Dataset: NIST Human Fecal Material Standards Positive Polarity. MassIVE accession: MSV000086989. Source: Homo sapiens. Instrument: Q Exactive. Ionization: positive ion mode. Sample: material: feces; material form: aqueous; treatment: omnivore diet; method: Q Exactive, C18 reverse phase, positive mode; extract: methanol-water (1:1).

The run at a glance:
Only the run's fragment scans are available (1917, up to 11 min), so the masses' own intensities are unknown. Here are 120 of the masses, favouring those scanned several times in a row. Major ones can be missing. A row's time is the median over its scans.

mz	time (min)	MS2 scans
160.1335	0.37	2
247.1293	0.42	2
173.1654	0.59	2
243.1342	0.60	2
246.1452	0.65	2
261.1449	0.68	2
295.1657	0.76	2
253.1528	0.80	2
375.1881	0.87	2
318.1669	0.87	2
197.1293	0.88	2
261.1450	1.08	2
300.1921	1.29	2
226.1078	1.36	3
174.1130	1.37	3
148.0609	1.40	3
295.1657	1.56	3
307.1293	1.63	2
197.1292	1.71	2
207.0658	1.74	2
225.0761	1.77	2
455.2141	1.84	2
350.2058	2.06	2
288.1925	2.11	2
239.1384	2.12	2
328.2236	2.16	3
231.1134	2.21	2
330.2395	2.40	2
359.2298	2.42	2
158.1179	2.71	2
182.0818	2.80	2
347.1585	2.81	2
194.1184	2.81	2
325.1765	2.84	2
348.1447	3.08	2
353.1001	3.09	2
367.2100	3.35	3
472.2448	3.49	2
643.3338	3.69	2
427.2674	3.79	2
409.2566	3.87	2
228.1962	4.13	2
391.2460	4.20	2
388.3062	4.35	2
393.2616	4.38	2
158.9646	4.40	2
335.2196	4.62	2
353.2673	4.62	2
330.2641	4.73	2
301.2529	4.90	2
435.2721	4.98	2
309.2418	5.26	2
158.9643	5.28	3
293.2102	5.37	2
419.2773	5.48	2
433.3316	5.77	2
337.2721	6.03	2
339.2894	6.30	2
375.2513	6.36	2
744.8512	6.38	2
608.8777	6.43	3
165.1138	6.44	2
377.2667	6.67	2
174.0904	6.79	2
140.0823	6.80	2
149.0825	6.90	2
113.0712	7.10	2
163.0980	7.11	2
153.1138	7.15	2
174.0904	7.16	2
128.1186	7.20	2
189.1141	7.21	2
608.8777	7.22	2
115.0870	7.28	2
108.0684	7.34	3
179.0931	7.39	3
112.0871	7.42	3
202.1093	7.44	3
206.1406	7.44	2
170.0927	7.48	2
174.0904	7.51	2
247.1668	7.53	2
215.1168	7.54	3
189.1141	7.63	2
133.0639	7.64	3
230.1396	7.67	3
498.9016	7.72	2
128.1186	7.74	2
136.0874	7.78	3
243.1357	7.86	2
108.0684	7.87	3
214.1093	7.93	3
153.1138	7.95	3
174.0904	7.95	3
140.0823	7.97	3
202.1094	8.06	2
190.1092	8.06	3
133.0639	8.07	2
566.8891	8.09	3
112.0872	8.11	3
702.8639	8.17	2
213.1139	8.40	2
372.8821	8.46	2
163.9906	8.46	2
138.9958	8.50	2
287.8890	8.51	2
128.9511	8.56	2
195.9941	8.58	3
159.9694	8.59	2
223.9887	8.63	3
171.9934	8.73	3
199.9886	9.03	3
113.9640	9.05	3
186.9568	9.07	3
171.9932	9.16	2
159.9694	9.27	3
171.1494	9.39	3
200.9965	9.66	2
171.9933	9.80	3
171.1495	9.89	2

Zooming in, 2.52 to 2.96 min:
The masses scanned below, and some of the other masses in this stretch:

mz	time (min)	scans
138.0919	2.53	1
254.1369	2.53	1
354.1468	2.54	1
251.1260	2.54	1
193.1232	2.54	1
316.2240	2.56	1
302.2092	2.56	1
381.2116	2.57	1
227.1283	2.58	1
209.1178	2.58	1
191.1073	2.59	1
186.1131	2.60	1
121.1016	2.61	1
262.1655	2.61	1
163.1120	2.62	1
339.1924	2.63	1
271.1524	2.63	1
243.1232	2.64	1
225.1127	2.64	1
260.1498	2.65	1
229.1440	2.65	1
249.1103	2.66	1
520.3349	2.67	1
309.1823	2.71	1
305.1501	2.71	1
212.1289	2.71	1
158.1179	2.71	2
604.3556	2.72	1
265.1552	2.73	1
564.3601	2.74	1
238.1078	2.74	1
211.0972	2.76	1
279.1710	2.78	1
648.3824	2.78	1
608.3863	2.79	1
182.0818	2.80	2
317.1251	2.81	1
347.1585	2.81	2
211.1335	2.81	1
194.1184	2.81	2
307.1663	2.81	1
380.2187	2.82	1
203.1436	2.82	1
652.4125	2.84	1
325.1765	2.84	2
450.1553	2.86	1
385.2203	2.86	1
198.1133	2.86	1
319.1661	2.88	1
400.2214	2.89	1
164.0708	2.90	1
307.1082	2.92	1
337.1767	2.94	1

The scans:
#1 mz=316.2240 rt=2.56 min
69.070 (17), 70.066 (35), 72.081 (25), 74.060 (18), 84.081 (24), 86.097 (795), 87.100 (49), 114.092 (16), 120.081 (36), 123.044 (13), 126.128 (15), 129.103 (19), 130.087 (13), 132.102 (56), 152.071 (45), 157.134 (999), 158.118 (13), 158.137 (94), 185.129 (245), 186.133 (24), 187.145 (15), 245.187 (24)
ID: Ion C15H30N3O4+, likely [M+H]+ of C15H29N3O4; structure open. Estimated probability 1.00.
Peaks:
86.097: C5H12N+
132.102: C6H14NO2+
152.071: C8H10NO2+
157.134: C8H17N2O+
185.129: C9H17N2O2+
Possible structures for C15H29N3O4 [M+H]+ (probability):
Ala-Ile-Ile, CCC(C)C(NC(=O)C(NC(=O)C(C)N)C(C)CC)C(=O)O, p=8%
Ala-Ile-Leu, CCC(C)C(NC(=O)C(C)N)C(=O)NC(CC(C)C)C(=O)O, p=6%
Ala-Leu-Ile, CCC(C)C(NC(=O)C(CC(C)C)NC(=O)C(C)N)C(=O)O, p=5%
Ala-Leu-Leu, CC(C)CC(NC(=O)C(CC(C)C)NC(=O)C(C)N)C(=O)O, p=3%
none of these, p=78%

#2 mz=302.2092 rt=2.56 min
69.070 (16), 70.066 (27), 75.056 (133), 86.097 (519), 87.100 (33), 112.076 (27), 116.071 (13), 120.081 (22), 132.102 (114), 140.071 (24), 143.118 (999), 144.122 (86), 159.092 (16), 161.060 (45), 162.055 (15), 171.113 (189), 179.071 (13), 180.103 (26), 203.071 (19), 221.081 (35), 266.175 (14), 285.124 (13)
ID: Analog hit: ValylIsoleucine | CCC(C)C(NC(=O)C(N)C(C)C)C(=O)O | [M+H]+ | delta +71.0371 | +C3H5NO. Ion C14H28N3O4+, neutral C14H27N3O4. The formula is firmer than the structure.
Peaks:
70.066: C4H8N+
86.097: C5H12N+
116.071: C5H10NO2+
132.102: C6H14NO2+
143.118: C7H15N2O+

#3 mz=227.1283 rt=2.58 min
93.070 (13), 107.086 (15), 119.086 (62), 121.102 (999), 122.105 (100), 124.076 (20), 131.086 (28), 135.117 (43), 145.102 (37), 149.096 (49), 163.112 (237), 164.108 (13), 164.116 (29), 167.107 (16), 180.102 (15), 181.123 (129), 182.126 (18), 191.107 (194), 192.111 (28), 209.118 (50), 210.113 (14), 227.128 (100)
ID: Ion formula C12H19O4+; adduct and structure open. Estimated probability 1.00.
Peaks:
119.086: C9H11+
121.102: C9H13+
135.117: C10H15+ (loss of C2H4O4)
149.096: C10H13O+ (loss of C2H6O3)
163.112: C11H15O+ (loss of CH2O2 + H2O)
181.123: C11H17O2+ (loss of CH2O2)
191.107: C12H15O2+ (loss of 2 H2O)
209.118: C12H17O3+ (loss of H2O)
227.128: precursor

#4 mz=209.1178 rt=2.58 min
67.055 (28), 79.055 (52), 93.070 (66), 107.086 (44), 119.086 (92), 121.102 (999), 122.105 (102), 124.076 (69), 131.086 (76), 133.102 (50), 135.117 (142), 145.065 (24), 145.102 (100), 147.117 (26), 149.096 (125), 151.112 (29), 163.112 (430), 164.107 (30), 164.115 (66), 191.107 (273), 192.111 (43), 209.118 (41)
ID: Ion formula C12H17O3+; adduct and structure open. Estimated probability 1.00.
Peaks:
79.055: C6H7+
93.070: C7H9+
107.086: C8H11+
119.086: C9H11+ (loss of C3H6O3)
121.102: C9H13+ (loss of C3H4O3)
131.086: C10H11+ (loss of C2H6O3)
133.102: C10H13+ (loss of C2H4O3)
135.117: C10H15+ (loss of C2H2O3)
145.102: C11H13+ (loss of CH2O2 + H2O)
149.096: C10H13O+ (loss of C2H4O2)
163.112: C11H15O+ (loss of CH2O2)
191.107: C12H15O2+ (loss of H2O)
209.118: precursor

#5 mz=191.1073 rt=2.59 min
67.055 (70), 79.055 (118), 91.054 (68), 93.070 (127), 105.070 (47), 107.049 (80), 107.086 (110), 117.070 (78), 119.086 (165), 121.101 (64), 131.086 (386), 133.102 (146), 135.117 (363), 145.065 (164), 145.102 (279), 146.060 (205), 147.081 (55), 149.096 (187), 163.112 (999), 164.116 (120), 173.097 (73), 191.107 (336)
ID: Ion formula C12H15O2+; adduct and structure open. Estimated probability 0.99.
Peaks:
67.055: C5H7+
79.055: C6H7+
91.054: C7H7+
93.070: C7H9+ (loss of C5H6O2)
105.070: C8H9+ (loss of C4H6O2)
107.049: C7H7O+ (loss of C5H8O)
107.086: C8H11+ (loss of C4H4O2)
117.070: C9H9+ (loss of C3H6O2)
119.086: C9H11+ (loss of C3H4O2)
121.101: C9H13+ (loss of C3H2O2)
131.086: C10H11+ (loss of C2H4O2)
133.102: C10H13+ (loss of C2H2O2)
135.117: C10H15+ (loss of C2O2)
145.065: C10H9O+ (loss of C2H6O)
145.102: C11H13+ (loss of CH2O2)
147.081: C10H11O+ (loss of C2H4O)
149.096: C10H13O+ (loss of C2H2O)
163.112: C11H15O+ (loss of CO)
173.097: C12H13O+ (loss of H2O)
191.107: precursor

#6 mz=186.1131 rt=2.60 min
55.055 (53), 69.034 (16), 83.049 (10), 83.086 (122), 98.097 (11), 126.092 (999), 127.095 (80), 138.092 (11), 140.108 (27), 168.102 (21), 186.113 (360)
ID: Ion formula C9H16NO3+; adduct and structure open. Estimated probability 0.99.
Peaks:
55.055: C4H7+
83.086: C6H11+
126.092: C7H12NO+ (loss of C2H4O2)
186.113: precursor

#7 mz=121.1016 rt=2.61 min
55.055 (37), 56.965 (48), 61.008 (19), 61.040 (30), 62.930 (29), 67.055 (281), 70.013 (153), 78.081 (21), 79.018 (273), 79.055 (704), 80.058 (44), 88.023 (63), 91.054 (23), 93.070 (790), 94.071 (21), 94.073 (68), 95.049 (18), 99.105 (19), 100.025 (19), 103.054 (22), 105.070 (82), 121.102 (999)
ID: Ion formula C9H13+; adduct and structure open. Estimated probability 0.93.
Peaks:
55.055: C4H7+ (loss of C5H6)
67.055: C5H7+ (loss of C4H6)
79.055: C6H7+ (loss of C3H6)
93.070: C7H9+ (loss of C2H4)
105.070: C8H9+ (loss of CH4)
121.102: precursor

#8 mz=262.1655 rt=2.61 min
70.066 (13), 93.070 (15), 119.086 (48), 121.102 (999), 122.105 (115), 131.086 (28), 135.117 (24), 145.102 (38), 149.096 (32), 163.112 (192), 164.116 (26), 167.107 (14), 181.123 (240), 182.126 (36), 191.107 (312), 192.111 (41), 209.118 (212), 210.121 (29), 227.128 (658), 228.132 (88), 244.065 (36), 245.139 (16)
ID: Ion C12H24NO5+, likely [M+NH4]+ of C12H20O5; structure open. Estimated probability 0.98.
Peaks:
119.086: C9H11+
121.102: C9H13+
163.112: C11H15O+
181.123: C11H17O2+
191.107: C12H15O2+
209.118: C12H17O3+ (loss of 2 H2O + NH3)
227.128: C12H19O4+ (loss of H2O + NH3)

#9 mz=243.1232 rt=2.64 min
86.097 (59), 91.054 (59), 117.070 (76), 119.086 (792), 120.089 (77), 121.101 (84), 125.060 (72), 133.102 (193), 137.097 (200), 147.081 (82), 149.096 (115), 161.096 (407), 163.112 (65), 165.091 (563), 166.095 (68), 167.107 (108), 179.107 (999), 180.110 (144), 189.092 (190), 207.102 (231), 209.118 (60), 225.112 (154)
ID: Ion C12H19O5+, likely [M+H]+ of C12H18O5; structure open. Estimated probability 0.97.
Peaks:
91.054: C7H7+
117.070: C9H9+
119.086: C9H11+
121.101: C9H13+
125.060: C7H9O2+
133.102: C10H13+
137.097: C9H13O+
147.081: C10H11O+
149.096: C10H13O+ (loss of C2H6O4)
161.096: C11H13O+
163.112: C11H15O+ (loss of CH4O4)
165.091: C10H13O2+ (loss of C2H6O3)
167.107: C10H15O2+ (loss of C2H4O3)
179.107: C11H15O2+ (loss of CH2O2 + H2O)
189.092: C12H13O2+ (loss of 3 H2O)
207.102: C12H15O3+ (loss of 2 H2O)
225.112: C12H17O4+ (loss of H2O)

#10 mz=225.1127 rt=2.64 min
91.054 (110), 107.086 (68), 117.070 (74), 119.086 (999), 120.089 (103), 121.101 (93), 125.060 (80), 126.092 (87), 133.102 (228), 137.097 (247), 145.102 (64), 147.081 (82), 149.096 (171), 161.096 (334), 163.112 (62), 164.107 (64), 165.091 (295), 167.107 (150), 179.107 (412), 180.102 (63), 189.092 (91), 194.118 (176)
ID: Appears at about the same time as scan 9, and together they fit one molecule, C12H18O5, as [M+H]+ there and [M+H-H2O]+ here. That would make the ion C12H17O4+.
Peaks:
91.054: C7H7+
107.086: C8H11+
117.070: C9H9+
119.086: C9H11+
121.101: C9H13+
125.060: C7H9O2+
133.102: C10H13+ (loss of C2H4O4)
137.097: C9H13O+ (loss of C3H4O3)
145.102: C11H13+ (loss of CH4O4)
147.081: C10H11O+ (loss of C2H6O3)
149.096: C10H13O+ (loss of C2H4O3)
161.096: C11H13O+ (loss of CH2O2 + H2O)
163.112: C11H15O+ (loss of CH2O3)
165.091: C10H13O2+ (loss of C2H4O2)
167.107: C10H15O2+ (loss of C2H2O2)
179.107: C11H15O2+ (loss of CH2O2)
189.092: C12H13O2+ (loss of 2 H2O)

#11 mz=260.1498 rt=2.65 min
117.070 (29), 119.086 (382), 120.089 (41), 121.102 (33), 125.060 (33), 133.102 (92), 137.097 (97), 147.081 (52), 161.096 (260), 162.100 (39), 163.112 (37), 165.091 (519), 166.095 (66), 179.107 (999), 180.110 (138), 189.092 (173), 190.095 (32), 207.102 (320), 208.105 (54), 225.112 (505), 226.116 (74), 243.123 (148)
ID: Comes out with scan 9, and the two masses fit one molecule, C12H18O5, as [M+H]+ there and [M+NH4]+ here. So this ion is probably C12H22NO5+.
Peaks:
119.086: C9H11+
133.102: C10H13+
137.097: C9H13O+
147.081: C10H11O+
161.096: C11H13O+
165.091: C10H13O2+
179.107: C11H15O2+
189.092: C12H13O2+
207.102: C12H15O3+ (loss of 2 H2O + NH3)
225.112: C12H17O4+ (loss of H2O + NH3)
243.123: C12H19O5+ (loss of NH3)

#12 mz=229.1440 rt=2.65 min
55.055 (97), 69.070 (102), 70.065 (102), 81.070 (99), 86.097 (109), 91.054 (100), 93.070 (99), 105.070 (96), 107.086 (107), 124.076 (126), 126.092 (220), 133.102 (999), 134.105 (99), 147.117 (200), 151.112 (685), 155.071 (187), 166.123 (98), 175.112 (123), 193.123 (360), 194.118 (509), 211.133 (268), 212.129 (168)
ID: Neutral losses: H2O to 211.133, 2 H2O to 193.123, 3 H2O to 175.112. Low-mass fragments fit 166.123 C10H16NO+, 155.071 C8H11O3+, 151.112 C10H15O+, 107.086 C8H11+, 93.070 C7H9+, 86.097 C5H12N+, 81.070 C6H9+, 70.065 C4H8N+, 69.070 C5H9+, 55.055 C4H7+. No formula scored well. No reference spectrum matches.

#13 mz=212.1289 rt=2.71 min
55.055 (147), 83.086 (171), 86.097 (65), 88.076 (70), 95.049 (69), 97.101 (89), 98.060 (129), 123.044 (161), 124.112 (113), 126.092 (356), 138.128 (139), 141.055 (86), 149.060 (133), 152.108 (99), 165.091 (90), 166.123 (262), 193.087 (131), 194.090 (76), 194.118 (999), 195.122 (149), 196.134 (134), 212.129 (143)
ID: Ion formula C11H18NO3+; adduct and structure open. Estimated probability 1.00.
Peaks:
55.055: C4H7+
83.086: C6H11+
86.097: C5H12N+
88.076: C4H10NO+
95.049: C6H7O+
97.101: C7H13+
98.060: C5H8NO+
123.044: C7H7O2+ (loss of C4H11NO)
124.112: C8H14N+ (loss of C3H4O3)
126.092: C7H12NO+ (loss of C4H6O2)
138.128: C9H16N+ (loss of C2H2O3)
141.055: C7H9O3+ (loss of C4H9N)
149.060: C9H9O2+
152.108: C9H14NO+ (loss of C2H4O2)
165.091: C10H13O2+ (loss of CH5NO)
166.123: C10H16NO+ (loss of CH2O2)
194.118: C11H16NO2+ (loss of H2O)
212.129: precursor

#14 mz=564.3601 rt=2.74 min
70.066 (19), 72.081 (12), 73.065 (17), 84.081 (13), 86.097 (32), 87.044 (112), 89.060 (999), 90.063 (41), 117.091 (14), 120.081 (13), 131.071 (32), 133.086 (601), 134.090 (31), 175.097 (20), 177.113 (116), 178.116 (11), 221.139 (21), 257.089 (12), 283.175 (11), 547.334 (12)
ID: Level 2: dodecaethylene glycol | C24H50O13 | [M+NH4]+ | OCCOCCOCCOCCOCCOCCOCCOCCOCCOCCOCCOCCO.
Peaks:
73.065: C4H9O+
87.044: C4H7O2+
89.060: C4H9O2+ (piece *CCOCCO)
117.091: C6H13O2+
131.071: C6H11O3+
133.086: C6H13O3+ (piece *CCOCCOCCO)
175.097: C8H15O4+
177.113: C8H17O4+ (piece *CCOCCOCCOCCO)
221.139: C10H21O5+ (piece *CCOCCOCCOCCOCCO)
547.334: C24H51O13+ (loss of NH3)

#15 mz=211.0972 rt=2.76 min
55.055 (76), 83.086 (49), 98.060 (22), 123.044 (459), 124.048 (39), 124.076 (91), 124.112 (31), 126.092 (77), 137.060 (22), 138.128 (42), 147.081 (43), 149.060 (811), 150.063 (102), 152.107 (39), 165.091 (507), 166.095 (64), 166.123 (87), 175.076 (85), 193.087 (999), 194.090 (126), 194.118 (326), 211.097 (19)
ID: Ion C11H15O4+, likely [M+H]+ of C11H14O4; structure open. Estimated probability 0.97.
Peaks:
55.055: C4H7+
83.086: C6H11+
123.044: C7H7O2+ (loss of C4H8O2)
147.081: C10H11O+ (loss of CH2O2 + H2O)
149.060: C9H9O2+ (loss of C2H6O2)
165.091: C10H13O2+ (loss of CH2O2)
175.076: C11H11O2+ (loss of 2 H2O)
193.087: C11H13O3+ (loss of H2O)
211.097: precursor
Possible structures for C11H14O4 [M+H]+ (probability):
O=C(O)CCCCc1cc(O)cc(O)c1, p=42%
5-34DiHydroxyPhenylValeric acid, O=C(O)CCCCc1ccc(O)c(O)c1, p=8%
none of these, p=50%

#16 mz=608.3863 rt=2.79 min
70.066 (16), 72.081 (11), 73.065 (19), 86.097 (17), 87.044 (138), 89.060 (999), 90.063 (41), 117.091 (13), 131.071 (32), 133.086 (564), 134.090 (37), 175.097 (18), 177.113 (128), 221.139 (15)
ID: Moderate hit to HO-PEG13-OH, OCCOCCOCCOCCOCCOCCOCCOCCOCCOCCOCCOCCOCCO; C26H54O14 as [M+NH4]+. The formula is firmer than the structure.
Peaks:
73.065: C4H9O+
87.044: C4H7O2+
89.060: C4H9O2+
117.091: C6H13O2+
133.086: C6H13O3+
177.113: C8H17O4+
221.139: C10H21O5+

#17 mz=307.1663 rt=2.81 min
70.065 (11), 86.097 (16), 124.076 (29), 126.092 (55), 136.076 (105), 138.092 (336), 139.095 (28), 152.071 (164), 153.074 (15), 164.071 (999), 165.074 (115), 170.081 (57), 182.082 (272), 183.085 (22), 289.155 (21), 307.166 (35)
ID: Ion formula C16H23N2O4+; adduct and structure open. Estimated probability 0.99.
Peaks:
126.092: C7H12NO+
136.076: C8H10NO+
138.092: C8H12NO+
152.071: C8H10NO2+
164.071: C9H10NO2+
170.081: C8H12NO3+
182.082: C9H12NO3+
307.166: precursor

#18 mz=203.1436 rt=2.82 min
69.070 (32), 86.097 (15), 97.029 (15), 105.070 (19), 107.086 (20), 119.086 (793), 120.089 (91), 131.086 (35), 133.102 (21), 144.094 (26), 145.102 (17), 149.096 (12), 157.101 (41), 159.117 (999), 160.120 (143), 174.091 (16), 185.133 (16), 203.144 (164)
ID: Ion formula C14H19O+; adduct and structure open. Estimated probability 0.99.
Peaks:
119.086: C9H11+ (loss of C5H8O)
157.101: C12H13+ (loss of C2H6O)
159.117: C12H15+ (loss of C2H4O)
203.144: precursor

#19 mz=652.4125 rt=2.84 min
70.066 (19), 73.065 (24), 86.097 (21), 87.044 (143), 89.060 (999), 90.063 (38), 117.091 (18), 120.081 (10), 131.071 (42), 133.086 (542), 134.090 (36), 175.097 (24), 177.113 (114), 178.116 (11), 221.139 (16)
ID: Tentative: HO-PEG14-OH (C28H58O15, [M+NH4]+), OCCOCCOCCOCCOCCOCCOCCOCCOCCOCCOCCOCCOCCOCCO, or a close isomer.
Peaks:
73.065: C4H9O+
87.044: C4H7O2+
89.060: C4H9O2+
117.091: C6H13O2+
131.071: C6H11O3+
133.086: C6H13O3+
175.097: C8H15O4+
177.113: C8H17O4+
221.139: C10H21O5+

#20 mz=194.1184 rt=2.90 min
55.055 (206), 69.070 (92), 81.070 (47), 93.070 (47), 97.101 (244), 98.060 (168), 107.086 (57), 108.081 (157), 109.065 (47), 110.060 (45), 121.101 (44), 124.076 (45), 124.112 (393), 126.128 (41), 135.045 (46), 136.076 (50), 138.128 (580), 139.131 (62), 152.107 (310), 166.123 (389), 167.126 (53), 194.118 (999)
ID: Ion formula C11H16NO2+; adduct and structure open. Estimated probability 0.92.
Peaks:
55.055: C4H7+
69.070: C5H9+
81.070: C6H9+
93.070: C7H9+
97.101: C7H13+ (loss of C4H3NO2)
98.060: C5H8NO+ (loss of C6H8O)
107.086: C8H11+ (loss of C3H5NO2)
108.081: C7H10N+ (loss of C4H6O2)
109.065: C7H9O+ (loss of C4H7NO)
110.060: C6H8NO+ (loss of C5H8O)
121.101: C9H13+ (loss of C2H3NO2)
124.076: C7H10NO+ (loss of C4H6O)
124.112: C8H14N+ (loss of C3H2O2)
135.045: C8H7O2+ (loss of C3H9N)
136.076: C8H10NO+ (loss of C3H6O)
138.128: C9H16N+ (loss of C2O2)
152.107: C9H14NO+ (loss of C2H2O)
166.123: C10H16NO+ (loss of CO)
194.118: precursor

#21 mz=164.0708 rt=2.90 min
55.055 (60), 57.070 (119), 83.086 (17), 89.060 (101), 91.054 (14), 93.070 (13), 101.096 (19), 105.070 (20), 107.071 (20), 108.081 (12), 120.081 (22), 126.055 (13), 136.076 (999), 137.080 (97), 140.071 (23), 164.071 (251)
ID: Ion formula C9H10NO2+; adduct and structure open. Estimated probability 0.95.
Peaks:
55.055: C4H7+
136.076: C8H10NO+ (loss of CO)
164.071: precursor

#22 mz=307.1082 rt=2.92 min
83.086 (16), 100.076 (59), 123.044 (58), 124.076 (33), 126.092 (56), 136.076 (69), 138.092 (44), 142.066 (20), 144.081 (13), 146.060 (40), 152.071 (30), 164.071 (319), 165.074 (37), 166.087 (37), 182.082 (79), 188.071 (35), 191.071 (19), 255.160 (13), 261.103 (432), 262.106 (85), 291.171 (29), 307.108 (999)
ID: Ion formula probably C18H15N2O3+. Estimated probability 0.59.
Peaks:
123.044: C7H7O2+
136.076: C8H10NO+
142.066: C10H8N+
146.060: C9H8NO+
152.071: C8H10NO2+
164.071: C9H10NO2+
188.071: C11H10NO2+
191.071: C11H11O3+
261.103: C17H13N2O+ (loss of CH2O2)
307.108: precursor

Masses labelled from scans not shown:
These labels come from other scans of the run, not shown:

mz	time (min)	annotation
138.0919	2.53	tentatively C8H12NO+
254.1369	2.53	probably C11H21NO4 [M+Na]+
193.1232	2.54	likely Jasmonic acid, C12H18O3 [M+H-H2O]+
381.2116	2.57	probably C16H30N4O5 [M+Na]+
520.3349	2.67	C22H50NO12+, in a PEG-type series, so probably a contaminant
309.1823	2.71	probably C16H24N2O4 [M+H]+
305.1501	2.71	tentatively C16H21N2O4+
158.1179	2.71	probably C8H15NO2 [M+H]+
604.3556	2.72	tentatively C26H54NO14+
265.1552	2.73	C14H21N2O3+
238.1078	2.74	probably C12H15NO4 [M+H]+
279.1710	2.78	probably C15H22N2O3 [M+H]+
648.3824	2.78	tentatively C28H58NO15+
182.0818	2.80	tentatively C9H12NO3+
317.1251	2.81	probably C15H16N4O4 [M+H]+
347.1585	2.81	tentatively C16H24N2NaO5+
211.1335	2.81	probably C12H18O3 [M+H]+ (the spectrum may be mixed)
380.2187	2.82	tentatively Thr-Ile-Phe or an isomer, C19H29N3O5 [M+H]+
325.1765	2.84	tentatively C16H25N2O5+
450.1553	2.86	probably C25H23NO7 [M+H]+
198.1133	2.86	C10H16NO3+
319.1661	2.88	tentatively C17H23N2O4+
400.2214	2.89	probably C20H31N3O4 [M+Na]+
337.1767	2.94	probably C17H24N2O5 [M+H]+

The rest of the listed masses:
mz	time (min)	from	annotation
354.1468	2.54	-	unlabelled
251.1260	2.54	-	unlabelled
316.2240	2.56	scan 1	probably C15H29N3O4 [M+H]+
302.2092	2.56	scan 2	probably C14H27N3O4 [M+H]+
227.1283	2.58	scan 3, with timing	probably [M+H-H2O]+ of the molecule that gives 262.1655 (C12H20O5)
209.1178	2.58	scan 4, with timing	probably [M+H-2H2O]+ of the molecule that gives 262.1655 (C12H20O5)
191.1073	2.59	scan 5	C12H15O2+
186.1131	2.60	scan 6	C9H16NO3+
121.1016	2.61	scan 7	C9H13+
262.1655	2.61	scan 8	probably C12H20O5 [M+NH4]+
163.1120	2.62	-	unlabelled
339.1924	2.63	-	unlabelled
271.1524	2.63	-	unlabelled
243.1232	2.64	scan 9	probably C12H18O5 [M+H]+
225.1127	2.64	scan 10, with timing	probably [M+H-H2O]+ of the molecule that gives 243.1232 (C12H18O5)
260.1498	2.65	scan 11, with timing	probably [M+NH4]+ of the molecule that gives 243.1232 (C12H18O5)
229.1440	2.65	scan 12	unlabelled
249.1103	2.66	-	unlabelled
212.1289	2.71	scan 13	C11H18NO3+
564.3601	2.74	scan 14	putatively dodecaethylene glycol, C24H50O13 [M+NH4]+, usually a lab contaminant
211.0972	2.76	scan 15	probably C11H14O4 [M+H]+
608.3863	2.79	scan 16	tentatively HO-PEG13-OH or an isomer, C26H54O14 [M+NH4]+, usually a lab contaminant
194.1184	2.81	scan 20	C11H16NO2+
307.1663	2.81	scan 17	C16H23N2O4+
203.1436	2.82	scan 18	C14H19O+
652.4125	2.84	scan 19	tentatively HO-PEG14-OH or an isomer, C28H58O15 [M+NH4]+, usually a lab contaminant
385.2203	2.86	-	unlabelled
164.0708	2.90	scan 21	C9H10NO2+
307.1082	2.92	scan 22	tentatively C18H15N2O3+

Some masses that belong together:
- At 2.61 min, 3 masses probably come from one molecule, C12H20O5: 262.1655 [M+NH4]+, 227.1283 [M+H-H2O]+ and 209.1178 [M+H-2H2O]+.
- At 2.64 min, 3 masses probably come from one molecule, C12H18O5: 243.1232 [M+H]+, 260.1498 [M+NH4]+ and 225.1127 [M+H-H2O]+.